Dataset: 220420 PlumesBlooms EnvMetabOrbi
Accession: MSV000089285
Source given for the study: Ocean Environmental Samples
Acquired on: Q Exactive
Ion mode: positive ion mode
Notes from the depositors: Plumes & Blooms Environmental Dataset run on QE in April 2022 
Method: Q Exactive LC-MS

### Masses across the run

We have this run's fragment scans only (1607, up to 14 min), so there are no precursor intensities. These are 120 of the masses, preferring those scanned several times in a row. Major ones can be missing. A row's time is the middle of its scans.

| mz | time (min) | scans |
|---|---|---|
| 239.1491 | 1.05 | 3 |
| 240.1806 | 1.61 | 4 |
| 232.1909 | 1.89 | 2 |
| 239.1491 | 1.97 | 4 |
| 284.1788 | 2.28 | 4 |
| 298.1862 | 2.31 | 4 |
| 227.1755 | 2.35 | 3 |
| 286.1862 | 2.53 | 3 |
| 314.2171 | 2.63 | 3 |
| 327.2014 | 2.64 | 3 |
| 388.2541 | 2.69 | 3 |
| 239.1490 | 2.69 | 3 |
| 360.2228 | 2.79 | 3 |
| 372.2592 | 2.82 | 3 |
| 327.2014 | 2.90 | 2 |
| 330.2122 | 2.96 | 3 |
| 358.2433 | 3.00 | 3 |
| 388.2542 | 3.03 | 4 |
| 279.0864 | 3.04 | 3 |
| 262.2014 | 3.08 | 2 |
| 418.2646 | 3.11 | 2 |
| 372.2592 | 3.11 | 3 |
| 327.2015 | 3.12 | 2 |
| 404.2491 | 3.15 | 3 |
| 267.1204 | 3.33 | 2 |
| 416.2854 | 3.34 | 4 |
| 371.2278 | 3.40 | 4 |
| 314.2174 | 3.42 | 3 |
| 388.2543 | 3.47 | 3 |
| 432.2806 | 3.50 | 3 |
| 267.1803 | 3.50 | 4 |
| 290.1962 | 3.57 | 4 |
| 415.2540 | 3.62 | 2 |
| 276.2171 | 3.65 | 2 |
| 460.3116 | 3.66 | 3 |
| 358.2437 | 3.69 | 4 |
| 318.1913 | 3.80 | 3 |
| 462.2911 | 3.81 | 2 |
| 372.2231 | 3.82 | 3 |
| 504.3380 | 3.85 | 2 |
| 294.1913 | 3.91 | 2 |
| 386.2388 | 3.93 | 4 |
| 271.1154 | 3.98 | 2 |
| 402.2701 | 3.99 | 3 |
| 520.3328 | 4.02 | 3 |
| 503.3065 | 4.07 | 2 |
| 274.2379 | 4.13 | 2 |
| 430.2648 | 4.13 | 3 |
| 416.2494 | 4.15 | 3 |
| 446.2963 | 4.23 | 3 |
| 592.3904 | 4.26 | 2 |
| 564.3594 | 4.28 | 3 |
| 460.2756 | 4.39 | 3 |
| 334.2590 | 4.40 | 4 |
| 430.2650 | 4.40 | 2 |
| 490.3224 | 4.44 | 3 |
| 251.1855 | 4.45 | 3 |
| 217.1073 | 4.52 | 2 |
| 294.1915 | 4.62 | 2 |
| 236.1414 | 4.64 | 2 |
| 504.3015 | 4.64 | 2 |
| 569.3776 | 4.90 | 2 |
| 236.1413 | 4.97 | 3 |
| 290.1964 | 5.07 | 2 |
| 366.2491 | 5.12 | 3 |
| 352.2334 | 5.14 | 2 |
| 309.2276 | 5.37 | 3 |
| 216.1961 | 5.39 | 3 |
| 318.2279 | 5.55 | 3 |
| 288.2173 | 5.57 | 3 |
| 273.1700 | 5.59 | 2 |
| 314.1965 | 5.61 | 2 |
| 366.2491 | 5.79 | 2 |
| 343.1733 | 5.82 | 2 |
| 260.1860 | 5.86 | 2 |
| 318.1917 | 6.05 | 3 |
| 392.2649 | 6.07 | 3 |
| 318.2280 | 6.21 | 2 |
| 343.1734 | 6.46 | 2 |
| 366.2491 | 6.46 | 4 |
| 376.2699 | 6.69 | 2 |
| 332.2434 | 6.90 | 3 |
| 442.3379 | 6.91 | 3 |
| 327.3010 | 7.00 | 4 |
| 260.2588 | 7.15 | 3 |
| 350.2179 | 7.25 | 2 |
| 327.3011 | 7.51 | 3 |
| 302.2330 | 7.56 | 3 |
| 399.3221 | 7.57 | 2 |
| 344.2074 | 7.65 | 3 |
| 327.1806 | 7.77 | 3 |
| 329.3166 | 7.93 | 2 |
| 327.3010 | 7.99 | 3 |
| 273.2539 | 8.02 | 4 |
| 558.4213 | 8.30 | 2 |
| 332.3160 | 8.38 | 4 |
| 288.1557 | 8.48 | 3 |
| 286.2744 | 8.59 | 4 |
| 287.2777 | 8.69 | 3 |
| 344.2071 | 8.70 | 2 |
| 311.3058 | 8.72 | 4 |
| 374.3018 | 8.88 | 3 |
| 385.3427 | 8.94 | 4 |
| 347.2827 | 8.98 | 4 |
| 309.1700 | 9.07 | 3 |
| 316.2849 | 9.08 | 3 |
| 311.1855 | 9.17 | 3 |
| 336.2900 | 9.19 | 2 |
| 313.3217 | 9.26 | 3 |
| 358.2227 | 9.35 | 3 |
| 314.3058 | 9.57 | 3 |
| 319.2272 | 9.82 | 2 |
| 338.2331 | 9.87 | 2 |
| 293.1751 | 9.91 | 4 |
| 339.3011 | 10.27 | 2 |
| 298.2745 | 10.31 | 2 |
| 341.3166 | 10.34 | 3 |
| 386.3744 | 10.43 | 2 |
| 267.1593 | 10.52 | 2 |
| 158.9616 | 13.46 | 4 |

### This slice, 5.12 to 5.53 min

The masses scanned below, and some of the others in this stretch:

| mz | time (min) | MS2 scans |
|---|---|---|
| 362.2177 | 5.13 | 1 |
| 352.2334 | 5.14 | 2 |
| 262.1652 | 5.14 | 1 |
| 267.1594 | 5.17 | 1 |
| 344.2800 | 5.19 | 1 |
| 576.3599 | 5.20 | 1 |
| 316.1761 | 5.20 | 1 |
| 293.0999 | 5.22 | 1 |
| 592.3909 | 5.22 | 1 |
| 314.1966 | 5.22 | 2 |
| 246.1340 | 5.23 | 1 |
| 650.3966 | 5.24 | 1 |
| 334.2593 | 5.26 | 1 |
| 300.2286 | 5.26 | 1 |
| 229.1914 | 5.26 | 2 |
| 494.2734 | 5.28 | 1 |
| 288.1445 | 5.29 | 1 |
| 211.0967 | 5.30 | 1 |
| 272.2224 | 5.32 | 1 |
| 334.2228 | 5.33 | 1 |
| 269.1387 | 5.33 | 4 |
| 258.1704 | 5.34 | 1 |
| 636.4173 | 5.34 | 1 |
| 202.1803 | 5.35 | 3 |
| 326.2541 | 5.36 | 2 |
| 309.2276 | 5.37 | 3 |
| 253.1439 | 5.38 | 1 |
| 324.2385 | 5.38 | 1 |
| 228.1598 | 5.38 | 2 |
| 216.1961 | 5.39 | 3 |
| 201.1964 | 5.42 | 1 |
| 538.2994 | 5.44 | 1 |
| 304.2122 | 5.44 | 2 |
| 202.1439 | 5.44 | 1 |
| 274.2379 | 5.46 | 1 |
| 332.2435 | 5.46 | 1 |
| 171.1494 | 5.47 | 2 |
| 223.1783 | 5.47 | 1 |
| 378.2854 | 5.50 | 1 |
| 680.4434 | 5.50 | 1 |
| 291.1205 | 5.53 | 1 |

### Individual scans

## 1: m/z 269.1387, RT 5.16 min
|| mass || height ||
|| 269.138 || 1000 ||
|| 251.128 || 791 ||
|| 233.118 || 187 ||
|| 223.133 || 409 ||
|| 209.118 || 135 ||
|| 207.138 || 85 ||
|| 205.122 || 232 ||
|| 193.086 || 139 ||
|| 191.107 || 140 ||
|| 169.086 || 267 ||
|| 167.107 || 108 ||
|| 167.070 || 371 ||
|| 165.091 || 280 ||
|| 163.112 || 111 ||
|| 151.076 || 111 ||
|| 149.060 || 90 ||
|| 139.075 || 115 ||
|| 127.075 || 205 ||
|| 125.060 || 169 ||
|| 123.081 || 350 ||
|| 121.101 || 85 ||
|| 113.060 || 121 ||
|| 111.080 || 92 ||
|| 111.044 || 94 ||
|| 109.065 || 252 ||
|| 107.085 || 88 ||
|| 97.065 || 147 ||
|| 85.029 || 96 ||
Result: Composition C14H21O5+; not identified further. Confidence 1.00.
Peaks: 85.029: C4H5O2+ (C10H16O3 lost); 97.065: C6H9O+ (C8H12O4 lost); 107.085: C8H11+ (C6H10O5 lost); 109.065: C7H9O+ (C7H12O4 lost); 111.044: C6H7O2+ (C8H14O3 lost); 111.080: C7H11O+ (C7H10O4 lost); 113.060: C6H9O2+ (C8H12O3 lost); 121.101: C9H13+ (C5H8O5 lost); 123.081: C8H11O+ (C6H10O4 lost); 125.060: C7H9O2+ (C7H12O3 lost); 127.075: C7H11O2+ (C7H10O3 lost); 139.075: C8H11O2+ (C6H10O3 lost); 149.060: C9H9O2+ (C5H12O3 lost); 151.076: C9H11O2+ (C5H10O3 lost); 163.112: C11H15O+ (C3H6O4 lost); 165.091: C10H13O2+ (C4H8O3 lost); 167.070: C9H11O3+ (C5H10O2 lost); 167.107: C10H15O2+ (C4H6O3 lost); 169.086: C9H13O3+ (C5H8O2 lost); 191.107: C12H15O2+ (C2H6O3 lost); 193.086: C11H13O3+ (C3H8O2 lost); 205.122: C13H17O2+ (CH2O2 + H2O lost); 207.138: C13H19O2+ (CH2O3 lost); 209.118: C12H17O3+ (C2H4O2 lost); 223.133: C13H19O3+ (CH2O2 lost); 233.118: C14H17O3+ (2 H2O lost); 251.128: C14H19O4+ (H2O lost); 269.138: precursor

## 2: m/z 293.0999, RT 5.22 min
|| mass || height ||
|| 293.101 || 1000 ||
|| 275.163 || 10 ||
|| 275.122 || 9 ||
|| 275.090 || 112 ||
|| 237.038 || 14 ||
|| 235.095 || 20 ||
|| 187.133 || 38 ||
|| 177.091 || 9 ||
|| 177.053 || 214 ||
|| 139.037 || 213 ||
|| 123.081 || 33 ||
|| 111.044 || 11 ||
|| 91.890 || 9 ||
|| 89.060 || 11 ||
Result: C13H18NaO6+; most likely C13H18O6 as [M+Na]+. No structure assigned. Confidence 0.95.
Peaks: 89.060: C4H9O2+; 111.044: C6H7O2+ (C7H11NaO4 lost); 123.081: C8H11O+ (C5H7NaO5 lost); 139.037: C5H8NaO3+ (C8H10O3 lost); 177.053: C8H10NaO3+ (C5H8O3 lost); 177.091: C11H13O2+ (C2H5NaO4 lost); 235.095: C11H16NaO4+ (C2H2O2 lost); 237.038: C9H10NaO6+ (C4H8 lost); 275.090: C13H16NaO5+ (H2O lost); 293.101: precursor

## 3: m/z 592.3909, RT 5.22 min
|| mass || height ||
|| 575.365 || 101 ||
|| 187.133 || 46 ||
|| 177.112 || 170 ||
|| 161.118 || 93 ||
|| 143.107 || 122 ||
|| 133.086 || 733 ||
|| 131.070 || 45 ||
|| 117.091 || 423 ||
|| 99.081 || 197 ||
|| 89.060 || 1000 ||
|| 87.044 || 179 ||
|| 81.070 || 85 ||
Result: [M+NH4]+ of C26H54O13; best candidate, uncertain: CCOCCOCCOCCOCCOCCOCCOCCOCCOCCOCCOCCOCCO. Confidence 0.58.
Peaks: 81.070: C6H9+; 87.044: C4H7O2+; 89.060: C4H9O2+; 99.081: C6H11O+; 117.091: C6H13O2+; 131.070: C6H11O3+; 133.086: C6H13O3+; 143.107: C8H15O2+; 161.118: C8H17O3+; 177.112: C8H17O4+; 187.133: C10H19O3+; 575.365: C26H55O13+ (NH3 lost)
Possible structures for C26H54O13 [M+NH4]+ (probability): CCOCCOCCOCCOCCOCCOCCOCCOCCOCCOCCOCCOCCO (0.58); not listed (0.42)

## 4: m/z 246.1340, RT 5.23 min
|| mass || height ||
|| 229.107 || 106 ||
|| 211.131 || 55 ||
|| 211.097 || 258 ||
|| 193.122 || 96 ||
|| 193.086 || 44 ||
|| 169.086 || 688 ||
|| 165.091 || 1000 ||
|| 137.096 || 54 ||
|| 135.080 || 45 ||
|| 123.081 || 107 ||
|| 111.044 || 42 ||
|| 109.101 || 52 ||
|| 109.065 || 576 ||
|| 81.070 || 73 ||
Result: C11H20NO5+; most likely C11H16O5 as [M+NH4]+. No structure assigned. Confidence 0.86.
Peaks: 81.070: C6H9+ (C5H11NO5 lost); 109.065: C7H9O+ (C4H11NO4 lost); 109.101: C8H13+ (C3H7NO5 lost); 111.044: C6H7O2+ (C5H13NO3 lost); 123.081: C8H11O+ (C3H9NO4 lost); 135.080: C9H11O+; 137.096: C9H13O+ (C2H7NO4 lost); 165.091: C10H13O2+; 169.086: C9H13O3+ (C2H7NO2 lost); 193.086: C11H13O3+ (2 H2O + NH3 lost); 211.097: C11H15O4+ (H2O + NH3 lost); 229.107: C11H17O5+ (NH3 lost)

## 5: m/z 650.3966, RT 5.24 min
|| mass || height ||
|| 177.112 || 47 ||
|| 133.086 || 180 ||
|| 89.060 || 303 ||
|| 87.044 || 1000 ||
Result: [M+NH4]+ of C28H56O15, probably CC(=O)OCCOCCOCCOCCOCCOCCOCCOCCOCCOCCOCCOCCOCCO. Confidence 0.75. Class: Carboxylic acids and derivatives.
Peaks: 87.044: C4H7O2+; 89.060: C4H9O2+; 133.086: C6H13O3+; 177.112: C8H17O4+
Possible structures for C28H56O15 [M+NH4]+ (probability): CC(=O)OCCOCCOCCOCCOCCOCCOCCOCCOCCOCCOCCOCCOCCO (0.75); not listed (0.25)

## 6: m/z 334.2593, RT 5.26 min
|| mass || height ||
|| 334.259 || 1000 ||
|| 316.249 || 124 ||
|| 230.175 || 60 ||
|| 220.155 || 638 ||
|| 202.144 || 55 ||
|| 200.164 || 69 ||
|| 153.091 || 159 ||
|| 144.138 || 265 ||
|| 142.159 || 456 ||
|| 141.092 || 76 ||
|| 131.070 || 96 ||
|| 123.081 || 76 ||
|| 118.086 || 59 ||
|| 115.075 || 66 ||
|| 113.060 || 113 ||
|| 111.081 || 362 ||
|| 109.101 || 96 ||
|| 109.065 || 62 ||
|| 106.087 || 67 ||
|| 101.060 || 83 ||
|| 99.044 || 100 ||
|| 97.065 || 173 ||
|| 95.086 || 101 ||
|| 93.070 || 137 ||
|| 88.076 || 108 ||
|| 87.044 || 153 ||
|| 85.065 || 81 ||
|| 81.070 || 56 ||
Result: Ion formula probably C17H36NO5+. Confidence 0.77.
Peaks: 81.070: C6H9+; 85.065: C5H9O+; 87.044: C4H7O2+; 88.076: C4H10NO+; 93.070: C7H9+; 95.086: C7H11+; 97.065: C6H9O+; 99.044: C5H7O2+; 101.060: C5H9O2+; 106.087: C4H12NO2+; 109.065: C7H9O+; 109.101: C8H13+; 111.081: C7H11O+; 113.060: C6H9O2+; 115.075: C6H11O2+; 118.086: C5H12NO2+; 123.081: C8H11O+; 131.070: C6H11O3+; 141.092: C8H13O2+; 142.159: C9H20N+ (C8H16O5 lost); 144.138: C8H18NO+ (C9H18O4 lost); 153.091: C9H13O2+; 200.164: C11H22NO2+ (C6H14O3 lost); 202.144: C10H20NO3+ (C7H16O2 lost); 220.155: C10H22NO4+ (C7H14O lost); 230.175: C12H24NO3+ (C5H12O2 lost); 316.249: C17H34NO4+ (H2O lost); 334.259: precursor

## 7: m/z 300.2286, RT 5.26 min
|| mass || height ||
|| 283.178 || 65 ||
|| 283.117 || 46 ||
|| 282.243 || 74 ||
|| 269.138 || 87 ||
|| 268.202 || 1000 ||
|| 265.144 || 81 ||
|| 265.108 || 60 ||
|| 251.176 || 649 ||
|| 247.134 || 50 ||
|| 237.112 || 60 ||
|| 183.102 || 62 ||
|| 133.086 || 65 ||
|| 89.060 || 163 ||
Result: Ion formula probably C15H30N3O3+. This spectrum alone may not be enough to confirm it. Confidence 0.54.
Peaks: 183.102: C10H15O3+ (C5H15N3 lost); 251.176: C14H23N2O2+; 268.202: C14H26N3O2+ (CH4O lost)

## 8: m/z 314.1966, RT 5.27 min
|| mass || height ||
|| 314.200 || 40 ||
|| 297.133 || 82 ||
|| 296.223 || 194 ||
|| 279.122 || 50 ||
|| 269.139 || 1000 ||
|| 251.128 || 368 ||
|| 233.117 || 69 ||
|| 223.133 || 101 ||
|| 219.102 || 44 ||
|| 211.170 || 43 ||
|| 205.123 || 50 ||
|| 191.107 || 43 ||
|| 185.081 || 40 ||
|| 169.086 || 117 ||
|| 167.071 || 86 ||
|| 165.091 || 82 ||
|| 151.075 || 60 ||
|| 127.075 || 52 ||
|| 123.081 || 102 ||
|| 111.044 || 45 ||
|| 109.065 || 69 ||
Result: C16H28NO5+; most likely C16H24O5 as [M+NH4]+. No structure assigned. Confidence 0.82.
Peaks: 109.065: C7H9O+; 111.044: C6H7O2+; 123.081: C8H11O+ (C8H17NO4 lost); 127.075: C7H11O2+ (C9H17NO3 lost); 151.075: C9H11O2+ (C7H17NO3 lost); 165.091: C10H13O2+ (C6H15NO3 lost); 167.071: C9H11O3+ (C7H17NO2 lost); 169.086: C9H13O3+ (C7H15NO2 lost); 185.081: C9H13O4+ (C7H15NO lost); 205.123: C13H17O2+; 211.170: C13H23O2+ (C3H5NO3 lost); 219.102: C13H15O3+; 223.133: C13H19O3+ (C3H9NO2 lost); 233.117: C14H17O3+; 251.128: C14H19O4+; 269.139: C14H21O5+ (C2H7N lost); 314.200: precursor

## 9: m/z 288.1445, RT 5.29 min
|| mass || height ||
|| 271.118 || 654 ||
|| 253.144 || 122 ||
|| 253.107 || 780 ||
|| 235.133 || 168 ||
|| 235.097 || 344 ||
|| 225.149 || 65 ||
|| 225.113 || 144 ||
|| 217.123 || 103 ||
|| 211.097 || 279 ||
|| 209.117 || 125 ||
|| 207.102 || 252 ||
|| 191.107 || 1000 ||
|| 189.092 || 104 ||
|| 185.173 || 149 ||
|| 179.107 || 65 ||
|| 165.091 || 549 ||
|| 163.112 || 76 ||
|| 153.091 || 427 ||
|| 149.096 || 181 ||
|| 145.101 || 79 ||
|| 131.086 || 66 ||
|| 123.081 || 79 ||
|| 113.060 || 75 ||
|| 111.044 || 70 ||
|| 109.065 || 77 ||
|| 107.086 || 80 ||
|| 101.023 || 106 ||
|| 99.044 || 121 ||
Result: Elutes with scan 2, and the two masses fit one molecule, C13H18O6, as [M+Na]+ there and [M+NH4]+ here. The ion is then C13H22NO6+.
Peaks: 99.044: C5H7O2+ (C8H15NO4 lost); 101.023: C4H5O3+ (C9H17NO3 lost); 107.086: C8H11+ (C5H11NO6 lost); 109.065: C7H9O+ (C6H13NO5 lost); 111.044: C6H7O2+ (C7H15NO4 lost); 113.060: C6H9O2+ (C7H13NO4 lost); 123.081: C8H11O+ (C5H11NO5 lost); 131.086: C10H11+; 145.101: C11H13+; 149.096: C10H13O+ (C3H9NO5 lost); 153.091: C9H13O2+ (C4H9NO4 lost); 163.112: C11H15O+ (C2H7NO5 lost); 165.091: C10H13O2+ (C3H9NO4 lost); 179.107: C11H15O2+ (C2H7NO4 lost); 189.092: C12H13O2+; 191.107: C12H15O2+; 207.102: C12H15O3+; 209.117: C12H17O3+ (CH5NO3 lost); 211.097: C11H15O4+ (C2H7NO2 lost); 225.113: C12H17O4+ (CH5NO2 lost); 235.097: C13H15O4+ (2 H2O + NH3 lost); 253.107: C13H17O5+ (H2O + NH3 lost); 271.118: C13H19O6+ (NH3 lost)

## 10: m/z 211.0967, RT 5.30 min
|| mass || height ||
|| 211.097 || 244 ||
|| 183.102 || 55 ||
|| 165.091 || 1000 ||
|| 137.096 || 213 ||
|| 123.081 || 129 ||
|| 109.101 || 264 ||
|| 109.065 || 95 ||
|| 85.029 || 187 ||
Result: Appears at about the same time as scan 4, and together they fit one molecule, C11H16O5, as [M+NH4]+ there and [M+H-H2O]+ here. That would make the ion C11H15O4+.
Peaks: 85.029: C4H5O2+ (C7H10O2 lost); 109.065: C7H9O+ (C4H6O3 lost); 109.101: C8H13+ (C3H2O4 lost); 123.081: C8H11O+ (C3H4O3 lost); 137.096: C9H13O+ (C2H2O3 lost); 165.091: C10H13O2+ (CH2O2 lost); 183.102: C10H15O3+ (CO lost); 211.097: precursor

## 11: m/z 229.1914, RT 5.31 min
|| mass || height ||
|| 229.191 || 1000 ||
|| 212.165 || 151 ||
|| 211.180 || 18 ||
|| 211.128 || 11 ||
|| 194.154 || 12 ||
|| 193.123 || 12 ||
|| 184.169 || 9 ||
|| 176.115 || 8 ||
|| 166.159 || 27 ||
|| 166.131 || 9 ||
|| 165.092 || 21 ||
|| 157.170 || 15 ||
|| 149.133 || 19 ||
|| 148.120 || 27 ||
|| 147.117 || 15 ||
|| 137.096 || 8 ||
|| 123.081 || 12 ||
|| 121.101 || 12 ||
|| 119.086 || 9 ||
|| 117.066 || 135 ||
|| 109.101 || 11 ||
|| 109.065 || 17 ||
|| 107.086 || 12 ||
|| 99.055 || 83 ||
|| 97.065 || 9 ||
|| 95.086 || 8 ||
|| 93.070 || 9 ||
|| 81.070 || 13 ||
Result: C12H25N2O2+; most likely C12H24N2O2 as [M+H]+. No structure assigned. Confidence 0.71.
Peaks: 81.070: C6H9+ (C6H16N2O2 lost); 93.070: C7H9+; 95.086: C7H11+ (C5H14N2O2 lost); 97.065: C6H9O+ (C6H16N2O lost); 99.055: C4H7N2O+ (C8H18O lost); 107.086: C8H11+; 109.065: C7H9O+; 109.101: C8H13+ (C4H12N2O2 lost); 117.066: C4H9N2O2+ (C8H16 lost); 119.086: C9H11+; 121.101: C9H13+; 123.081: C8H11O+; 137.096: C9H13O+; 147.117: C11H15+; 149.133: C11H17+; 157.170: C9H21N2+ (C3H4O2 lost); 166.159: C11H20N+ (CH5NO2 lost); 184.169: C11H22NO+ (CH3NO lost); 194.154: C12H20NO+ (H2O + NH3 lost); 211.180: C12H23N2O+ (H2O lost); 212.165: C12H22NO2+ (NH3 lost); 229.191: precursor

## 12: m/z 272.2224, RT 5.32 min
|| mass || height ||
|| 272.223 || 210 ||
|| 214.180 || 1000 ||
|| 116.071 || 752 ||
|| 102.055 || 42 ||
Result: C15H30NO3+; most likely C15H29NO3 as [M+H]+. No structure assigned. Confidence 0.87.
Peaks: 102.055: C4H8NO2+ (C11H22O lost); 116.071: C5H10NO2+ (C10H20O lost); 214.180: C12H24NO2+ (C3H6O lost); 272.223: precursor

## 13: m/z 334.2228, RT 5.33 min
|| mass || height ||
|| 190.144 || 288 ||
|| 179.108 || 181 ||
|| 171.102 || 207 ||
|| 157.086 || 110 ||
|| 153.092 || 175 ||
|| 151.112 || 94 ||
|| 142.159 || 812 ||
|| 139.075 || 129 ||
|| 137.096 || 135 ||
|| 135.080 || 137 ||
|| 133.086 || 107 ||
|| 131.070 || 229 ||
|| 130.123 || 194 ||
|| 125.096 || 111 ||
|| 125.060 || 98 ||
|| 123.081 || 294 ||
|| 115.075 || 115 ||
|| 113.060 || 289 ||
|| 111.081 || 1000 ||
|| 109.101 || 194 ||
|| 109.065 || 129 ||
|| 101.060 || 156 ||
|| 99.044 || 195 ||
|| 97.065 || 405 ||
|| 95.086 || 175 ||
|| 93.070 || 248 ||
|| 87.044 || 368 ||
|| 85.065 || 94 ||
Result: Composition C16H32NO6+; not identified further. Confidence 0.97.
Peaks: 85.065: C5H9O+; 87.044: C4H7O2+; 93.070: C7H9+; 95.086: C7H11+; 97.065: C6H9O+; 99.044: C5H7O2+; 101.060: C5H9O2+; 109.065: C7H9O+; 109.101: C8H13+; 111.081: C7H11O+; 113.060: C6H9O2+; 115.075: C6H11O2+; 123.081: C8H11O+; 125.060: C7H9O2+; 125.096: C8H13O+; 131.070: C6H11O3+; 133.086: C6H13O3+; 135.080: C9H11O+; 137.096: C9H13O+; 139.075: C8H11O2+; 151.112: C10H15O+; 153.092: C9H13O2+; 157.086: C8H13O3+ (C8H19NO3 lost); 171.102: C9H15O3+ (C7H17NO3 lost); 179.108: C11H15O2+; 190.144: C9H20NO3+ (C7H12O3 lost)

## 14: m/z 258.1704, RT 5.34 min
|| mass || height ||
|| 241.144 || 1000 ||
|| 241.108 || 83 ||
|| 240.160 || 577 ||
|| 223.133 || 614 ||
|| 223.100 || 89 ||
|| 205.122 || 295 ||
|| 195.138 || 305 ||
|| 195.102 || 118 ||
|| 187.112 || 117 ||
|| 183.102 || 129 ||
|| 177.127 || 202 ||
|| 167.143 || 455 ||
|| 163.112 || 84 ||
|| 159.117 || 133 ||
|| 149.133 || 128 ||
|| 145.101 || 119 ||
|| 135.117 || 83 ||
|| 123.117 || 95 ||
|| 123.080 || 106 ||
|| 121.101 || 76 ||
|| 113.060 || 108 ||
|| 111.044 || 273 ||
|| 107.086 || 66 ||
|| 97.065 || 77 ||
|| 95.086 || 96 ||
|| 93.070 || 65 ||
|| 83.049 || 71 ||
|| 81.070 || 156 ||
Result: Composition C13H24NO4+; not identified further. Confidence 1.00.
Peaks: 81.070: C6H9+ (C7H15NO4 lost); 83.049: C5H7O+ (C8H17NO3 lost); 93.070: C7H9+ (C6H15NO4 lost); 95.086: C7H11+ (C6H13NO4 lost); 97.065: C6H9O+ (C7H15NO3 lost); 107.086: C8H11+ (C5H13NO4 lost); 111.044: C6H7O2+ (C7H17NO2 lost); 113.060: C6H9O2+ (C7H15NO2 lost); 121.101: C9H13+ (C4H11NO4 lost); 123.080: C8H11O+ (C5H13NO3 lost); 123.117: C9H15+ (C4H9NO4 lost); 135.117: C10H15+ (C3H9NO4 lost); 145.101: C11H13+; 149.133: C11H17+ (C2H7NO4 lost); 159.117: C12H15+; 163.112: C11H15O+; 167.143: C11H19O+ (C2H5NO3 lost); 177.127: C12H17O+; 183.102: C10H15O3+ (C3H9NO lost); 187.112: C13H15O+; 195.102: C11H15O3+; 195.138: C12H19O2+ (CH5NO2 lost); 205.122: C13H17O2+ (2 H2O + NH3 lost); 223.133: C13H19O3+ (H2O + NH3 lost); 240.160: C13H22NO3+ (H2O lost); 241.144: C13H21O4+ (NH3 lost)

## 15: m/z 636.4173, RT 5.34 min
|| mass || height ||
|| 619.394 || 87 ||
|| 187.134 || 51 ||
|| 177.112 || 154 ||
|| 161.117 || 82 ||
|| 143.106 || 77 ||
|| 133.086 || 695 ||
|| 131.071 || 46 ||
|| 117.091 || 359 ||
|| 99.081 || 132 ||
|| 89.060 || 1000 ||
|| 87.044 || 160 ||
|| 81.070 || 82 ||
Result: C28H62NO14+; most likely C28H58O14 as [M+NH4]+. No structure assigned. Confidence 0.98.
Peaks: 81.070: C6H9+; 87.044: C4H7O2+; 89.060: C4H9O2+; 99.081: C6H11O+; 117.091: C6H13O2+; 131.071: C6H11O3+; 133.086: C6H13O3+; 143.106: C8H15O2+; 161.117: C8H17O3+; 177.112: C8H17O4+; 187.134: C10H19O3+

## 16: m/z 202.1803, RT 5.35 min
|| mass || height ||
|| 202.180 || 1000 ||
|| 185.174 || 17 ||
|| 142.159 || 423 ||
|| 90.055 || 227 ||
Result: C11H24NO2+; most likely C11H23NO2 as [M+H]+. No structure assigned. Confidence 0.97. Class: Carboxylic acids and derivatives.
Peaks: 90.055: C3H8NO2+ (C8H16 lost); 142.159: C9H20N+ (C2H4O2 lost); 202.180: precursor

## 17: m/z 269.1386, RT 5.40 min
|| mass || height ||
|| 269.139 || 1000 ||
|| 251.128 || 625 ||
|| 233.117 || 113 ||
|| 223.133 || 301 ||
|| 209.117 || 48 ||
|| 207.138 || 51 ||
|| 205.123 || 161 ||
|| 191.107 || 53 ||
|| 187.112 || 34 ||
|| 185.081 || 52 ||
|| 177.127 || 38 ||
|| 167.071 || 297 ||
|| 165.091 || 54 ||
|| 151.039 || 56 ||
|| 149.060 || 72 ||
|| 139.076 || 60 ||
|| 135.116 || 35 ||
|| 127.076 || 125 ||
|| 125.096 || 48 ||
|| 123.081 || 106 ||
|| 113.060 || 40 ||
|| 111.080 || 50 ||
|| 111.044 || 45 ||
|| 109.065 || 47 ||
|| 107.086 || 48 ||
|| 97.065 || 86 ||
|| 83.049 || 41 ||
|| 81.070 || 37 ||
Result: Composition C14H21O5+; not identified further. Confidence 1.00.
Peaks: 81.070: C6H9+ (C8H12O5 lost); 83.049: C5H7O+ (C9H14O4 lost); 97.065: C6H9O+ (C8H12O4 lost); 107.086: C8H11+ (C6H10O5 lost); 109.065: C7H9O+ (C7H12O4 lost); 111.044: C6H7O2+ (C8H14O3 lost); 111.080: C7H11O+ (C7H10O4 lost); 113.060: C6H9O2+ (C8H12O3 lost); 123.081: C8H11O+ (C6H10O4 lost); 125.096: C8H13O+ (C6H8O4 lost); 127.076: C7H11O2+ (C7H10O3 lost); 135.116: C10H15+ (C4H6O5 lost); 139.076: C8H11O2+ (C6H10O3 lost); 149.060: C9H9O2+ (C5H12O3 lost); 151.039: C8H7O3+ (C6H14O2 lost); 165.091: C10H13O2+ (C4H8O3 lost); 167.071: C9H11O3+ (C5H10O2 lost); 177.127: C12H17O+ (C2H4O4 lost); 185.081: C9H13O4+ (C5H8O lost); 187.112: C13H15O+; 191.107: C12H15O2+ (C2H6O3 lost); 205.123: C13H17O2+ (CH2O2 + H2O lost); 207.138: C13H19O2+ (CH2O3 lost); 209.117: C12H17O3+ (C2H4O2 lost); 223.133: C13H19O3+ (CH2O2 lost); 233.117: C14H17O3+ (2 H2O lost); 251.128: C14H19O4+ (H2O lost); 269.139: precursor

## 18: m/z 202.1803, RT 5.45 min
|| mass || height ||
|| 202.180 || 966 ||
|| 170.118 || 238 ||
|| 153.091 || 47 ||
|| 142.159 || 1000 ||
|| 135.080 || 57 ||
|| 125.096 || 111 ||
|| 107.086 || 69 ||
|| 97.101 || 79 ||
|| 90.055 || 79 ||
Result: C11H24NO2+; most likely C11H23NO2 as [M+H]+. No structure assigned. Confidence 0.99. Class: Carboxylic acids and derivatives.
Peaks: 90.055: C3H8NO2+ (C8H16 lost); 97.101: C7H13+ (C4H11NO2 lost); 107.086: C8H11+; 125.096: C8H13O+; 142.159: C9H20N+ (C2H4O2 lost); 202.180: precursor

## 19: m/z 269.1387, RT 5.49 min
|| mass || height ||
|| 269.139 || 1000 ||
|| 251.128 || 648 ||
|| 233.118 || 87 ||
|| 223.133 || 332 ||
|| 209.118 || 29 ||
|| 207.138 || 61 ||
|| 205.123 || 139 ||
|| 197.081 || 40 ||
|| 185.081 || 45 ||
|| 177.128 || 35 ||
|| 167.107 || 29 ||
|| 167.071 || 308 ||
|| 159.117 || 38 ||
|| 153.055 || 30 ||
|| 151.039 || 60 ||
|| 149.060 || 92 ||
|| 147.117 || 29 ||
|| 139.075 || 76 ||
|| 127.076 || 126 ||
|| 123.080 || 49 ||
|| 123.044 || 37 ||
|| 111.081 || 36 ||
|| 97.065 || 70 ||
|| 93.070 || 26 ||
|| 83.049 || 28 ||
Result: Composition C14H21O5+; not identified further. Confidence 1.00.
Peaks: 83.049: C5H7O+ (C9H14O4 lost); 93.070: C7H9+ (C7H12O5 lost); 97.065: C6H9O+ (C8H12O4 lost); 111.081: C7H11O+ (C7H10O4 lost); 123.044: C7H7O2+ (C7H14O3 lost); 123.080: C8H11O+ (C6H10O4 lost); 127.076: C7H11O2+ (C7H10O3 lost); 139.075: C8H11O2+ (C6H10O3 lost); 147.117: C11H15+ (C3H6O5 lost); 149.060: C9H9O2+ (C5H12O3 lost); 151.039: C8H7O3+ (C6H14O2 lost); 153.055: C8H9O3+ (C6H12O2 lost); 159.117: C12H15+ (C2H6O5 lost); 167.071: C9H11O3+ (C5H10O2 lost); 167.107: C10H15O2+ (C4H6O3 lost); 177.128: C12H17O+ (C2H4O4 lost); 185.081: C9H13O4+ (C5H8O lost); 197.081: C10H13O4+ (C4H8O lost); 205.123: C13H17O2+ (CH2O2 + H2O lost); 207.138: C13H19O2+ (CH2O3 lost); 209.118: C12H17O3+ (C2H4O2 lost); 223.133: C13H19O3+ (CH2O2 lost); 233.118: C14H17O3+ (2 H2O lost); 251.128: C14H19O4+ (H2O lost); 269.139: precursor

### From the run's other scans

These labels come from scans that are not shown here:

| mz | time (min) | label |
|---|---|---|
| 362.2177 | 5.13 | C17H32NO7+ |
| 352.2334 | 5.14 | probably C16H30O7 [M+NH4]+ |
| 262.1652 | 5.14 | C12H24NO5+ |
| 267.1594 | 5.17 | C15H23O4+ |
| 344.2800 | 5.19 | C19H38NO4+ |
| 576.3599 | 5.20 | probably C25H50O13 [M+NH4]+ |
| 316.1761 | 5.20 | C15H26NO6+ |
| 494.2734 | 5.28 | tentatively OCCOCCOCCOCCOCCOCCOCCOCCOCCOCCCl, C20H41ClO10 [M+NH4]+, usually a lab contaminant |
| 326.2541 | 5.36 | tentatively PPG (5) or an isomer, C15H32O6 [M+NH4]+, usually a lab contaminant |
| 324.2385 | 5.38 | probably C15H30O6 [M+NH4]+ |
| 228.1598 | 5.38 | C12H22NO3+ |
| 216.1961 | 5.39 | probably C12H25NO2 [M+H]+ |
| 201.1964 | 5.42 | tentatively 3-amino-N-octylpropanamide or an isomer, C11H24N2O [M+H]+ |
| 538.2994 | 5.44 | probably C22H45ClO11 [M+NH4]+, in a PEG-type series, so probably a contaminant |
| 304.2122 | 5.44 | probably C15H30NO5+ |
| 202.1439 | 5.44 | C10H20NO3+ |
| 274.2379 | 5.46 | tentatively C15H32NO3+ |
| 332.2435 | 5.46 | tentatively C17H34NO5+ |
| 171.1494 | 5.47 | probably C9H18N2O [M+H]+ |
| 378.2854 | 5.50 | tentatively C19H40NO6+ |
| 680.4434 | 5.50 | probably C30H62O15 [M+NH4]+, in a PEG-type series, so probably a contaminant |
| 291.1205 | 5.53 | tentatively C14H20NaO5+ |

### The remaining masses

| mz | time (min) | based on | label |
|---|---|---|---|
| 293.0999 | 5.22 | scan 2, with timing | probably [M+Na]+ of the molecule that gives 288.1445 (C13H18O6) |
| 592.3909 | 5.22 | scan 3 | tentatively CCOCCOCCOCCOCCOCCOCCOCCOCCOCCOCCOCCOCCO, C26H54O13 [M+NH4]+, usually a lab contaminant |
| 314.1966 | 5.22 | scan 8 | probably C16H24O5 [M+NH4]+ |
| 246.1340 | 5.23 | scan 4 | probably C11H16O5 [M+NH4]+ |
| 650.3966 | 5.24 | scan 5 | likely CC(=O)OCCOCCOCCOCCOCCOCCOCCOCCOCCOCCOCCOCCOCCO, C28H56O15 [M+NH4]+, usually a lab contaminant |
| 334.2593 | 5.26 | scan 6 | tentatively C17H36NO5+ |
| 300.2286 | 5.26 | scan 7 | tentatively C15H30N3O3+ |
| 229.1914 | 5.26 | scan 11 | probably C12H24N2O2 [M+H]+ |
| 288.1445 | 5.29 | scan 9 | probably C13H18O6 [M+NH4]+ |
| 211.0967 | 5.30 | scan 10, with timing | probably [M+H-H2O]+ of the molecule that gives 246.1340 (C11H16O5) |
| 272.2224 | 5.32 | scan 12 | probably C15H29NO3 [M+H]+ |
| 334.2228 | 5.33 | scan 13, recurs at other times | C16H32NO6+ (perhaps background, or a peak's tail) |
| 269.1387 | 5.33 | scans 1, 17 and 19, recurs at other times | C14H21O5+ (perhaps background, or a peak's tail) |
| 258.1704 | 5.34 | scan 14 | C13H24NO4+ |
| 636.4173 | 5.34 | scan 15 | probably C28H58O14 [M+NH4]+, in a PEG-type series, so probably a contaminant |
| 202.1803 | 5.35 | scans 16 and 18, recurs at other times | probably C11H23NO2 [M+H]+ (perhaps background, or a peak's tail) |
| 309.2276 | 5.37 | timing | probably [M+H]+ of the molecule that gives 326.2541 (tentatively PPG (5) or an isomer), usually a lab contaminant |
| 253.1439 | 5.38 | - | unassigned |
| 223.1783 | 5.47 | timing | probably [M+Na]+ of the molecule that gives 201.1964 (tentatively 3-amino-N-octylpropanamide or an isomer) |

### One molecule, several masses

- At 5.23 min, 2 masses probably come from one molecule, C11H16O5: 246.1340 [M+NH4]+ and 211.0967 [M+H-H2O]+.
- At 5.29 min, 2 masses probably come from one molecule, C13H18O6: 288.1445 [M+NH4]+ and 293.0999 [M+Na]+.
- At 5.36 min, 2 masses probably come from one molecule, tentatively PPG (5) or an isomer (C15H32O6), usually a lab contaminant: 326.2541 [M+NH4]+ and 309.2276 [M+H]+.
- At 5.42 min, 2 masses probably come from one molecule, tentatively 3-amino-N-octylpropanamide or an isomer (C11H24N2O): 201.1964 [M+H]+ and 223.1783 [M+Na]+.